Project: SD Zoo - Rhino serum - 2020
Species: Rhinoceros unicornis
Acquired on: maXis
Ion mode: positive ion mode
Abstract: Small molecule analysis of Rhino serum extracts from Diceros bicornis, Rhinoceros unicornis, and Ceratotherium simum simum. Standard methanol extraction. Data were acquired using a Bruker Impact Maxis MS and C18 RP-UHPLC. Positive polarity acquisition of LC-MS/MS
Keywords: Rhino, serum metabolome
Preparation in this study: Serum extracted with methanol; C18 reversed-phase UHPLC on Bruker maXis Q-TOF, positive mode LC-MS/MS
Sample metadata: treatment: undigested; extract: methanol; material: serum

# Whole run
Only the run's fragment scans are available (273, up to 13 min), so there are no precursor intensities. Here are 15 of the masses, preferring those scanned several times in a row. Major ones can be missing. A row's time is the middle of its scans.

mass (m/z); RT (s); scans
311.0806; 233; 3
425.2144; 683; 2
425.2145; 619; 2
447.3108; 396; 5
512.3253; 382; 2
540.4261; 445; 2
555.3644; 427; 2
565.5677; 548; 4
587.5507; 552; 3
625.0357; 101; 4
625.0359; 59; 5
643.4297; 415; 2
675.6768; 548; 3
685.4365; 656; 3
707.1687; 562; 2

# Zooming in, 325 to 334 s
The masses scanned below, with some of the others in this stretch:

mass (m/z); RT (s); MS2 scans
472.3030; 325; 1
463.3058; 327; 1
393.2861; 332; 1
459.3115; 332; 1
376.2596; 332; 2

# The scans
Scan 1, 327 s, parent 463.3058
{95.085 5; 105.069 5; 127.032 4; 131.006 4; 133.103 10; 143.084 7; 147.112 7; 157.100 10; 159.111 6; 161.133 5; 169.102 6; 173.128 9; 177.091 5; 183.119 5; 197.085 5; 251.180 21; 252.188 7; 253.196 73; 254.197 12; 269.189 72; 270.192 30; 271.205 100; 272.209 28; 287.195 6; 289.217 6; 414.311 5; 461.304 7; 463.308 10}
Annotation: Best ion formula, uncertain: C27H43O6+. The call may need more than this one scan. Estimated probability 0.64.
Peak assignments: 105.069 C8H9+ | 161.133 C12H17+ | 169.102 C13H13+ | 177.091 C11H13O2+ | 251.180 C19H23+ | 253.196 C19H25+ | 271.205 C19H27O+ | 289.217 C19H29O2+

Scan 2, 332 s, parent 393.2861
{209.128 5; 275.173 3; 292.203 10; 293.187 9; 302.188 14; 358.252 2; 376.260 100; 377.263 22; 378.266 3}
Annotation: [M+NH4]+ of C21H33N3O3; best candidate, uncertain: CC(C)(C)C(=O)Nc1cc(NC(=O)C(C)(C)C)cc(NC(=O)C(C)(C)C)c1. Estimated probability 0.67. Class: Benzene and substituted derivatives.
Ranked candidates for C21H33N3O3 [M+NH4]+: CC(C)(C)C(=O)Nc1cc(NC(=O)C(C)(C)C)cc(NC(=O)C(C)(C)C)c1, p=0.67 | N-[3,5-bis(2-methylbutanoylamino)phenyl]-2-methylbutanamide, CCC(C)C(=O)Nc1cc(NC(=O)C(C)CC)cc(NC(=O)C(C)CC)c1, p=0.05 | not listed, p=0.28
Peak assignments: 209.128 C11H17N2O2+ | 292.203 C16H26N3O2+ | 293.187 C16H25N2O3+ | 302.188 C19H26O3+• | 376.260 C21H34N3O3+ (NH3 lost)

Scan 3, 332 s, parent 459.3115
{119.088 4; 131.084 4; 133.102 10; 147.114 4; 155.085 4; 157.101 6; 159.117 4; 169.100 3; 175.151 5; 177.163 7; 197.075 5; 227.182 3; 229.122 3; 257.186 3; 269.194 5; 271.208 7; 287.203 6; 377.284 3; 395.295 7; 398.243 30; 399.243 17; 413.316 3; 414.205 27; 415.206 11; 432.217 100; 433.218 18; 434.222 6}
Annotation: Best ion formula, uncertain: C28H43O5+. A better scan would help confirm this. Some main peaks are unassigned, so the spectrum may be mixed.

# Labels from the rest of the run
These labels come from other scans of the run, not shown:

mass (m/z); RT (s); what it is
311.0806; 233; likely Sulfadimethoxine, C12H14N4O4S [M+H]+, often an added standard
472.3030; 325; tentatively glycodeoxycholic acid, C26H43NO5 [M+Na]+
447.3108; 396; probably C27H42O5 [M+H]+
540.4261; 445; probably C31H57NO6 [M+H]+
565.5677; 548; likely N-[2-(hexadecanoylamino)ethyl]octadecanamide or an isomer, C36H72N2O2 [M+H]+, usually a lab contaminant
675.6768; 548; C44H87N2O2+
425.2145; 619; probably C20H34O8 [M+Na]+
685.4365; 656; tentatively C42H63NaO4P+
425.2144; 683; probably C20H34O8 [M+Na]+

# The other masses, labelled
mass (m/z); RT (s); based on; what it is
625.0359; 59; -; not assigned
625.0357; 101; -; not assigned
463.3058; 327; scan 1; tentatively C27H43O6+
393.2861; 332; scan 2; tentatively CC(C)(C)C(=O)Nc1cc(NC(=O)C(C)(C)C)cc(NC(=O)C(C)(C)C)c1, C21H33N3O3 [M+NH4]+, usually a lab contaminant
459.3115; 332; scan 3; tentatively C28H43O5+ (the spectrum may be mixed)
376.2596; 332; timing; probably [M+H]+ of the molecule that gives 393.2861 (C21H33N3O3), usually a lab contaminant
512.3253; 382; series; likely an ethoxylated polymer, one of a series with steps of C2H4O
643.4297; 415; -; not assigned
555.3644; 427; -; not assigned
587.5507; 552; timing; probably [M+Na]+ of the molecule that gives 565.5677 (likely N-[2-(hexadecanoylamino)ethyl]octadecanamide or an isomer), usually a lab contaminant
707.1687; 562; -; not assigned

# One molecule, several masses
- At 332 s, 2 masses probably come from one molecule, tentatively CC(C)(C)C(=O)Nc1cc(NC(=O)C(C)(C)C)cc(NC(=O)C(C)(C)C)c1 (C21H33N3O3), usually a lab contaminant: 393.2861 [M+NH4]+ and 376.2596 [M+H]+.
- At 548 s, 2 masses probably come from one molecule, likely N-[2-(hexadecanoylamino)ethyl]octadecanamide or an isomer (C36H72N2O2), usually a lab contaminant: 565.5677 [M+H]+ and 587.5507 [M+Na]+.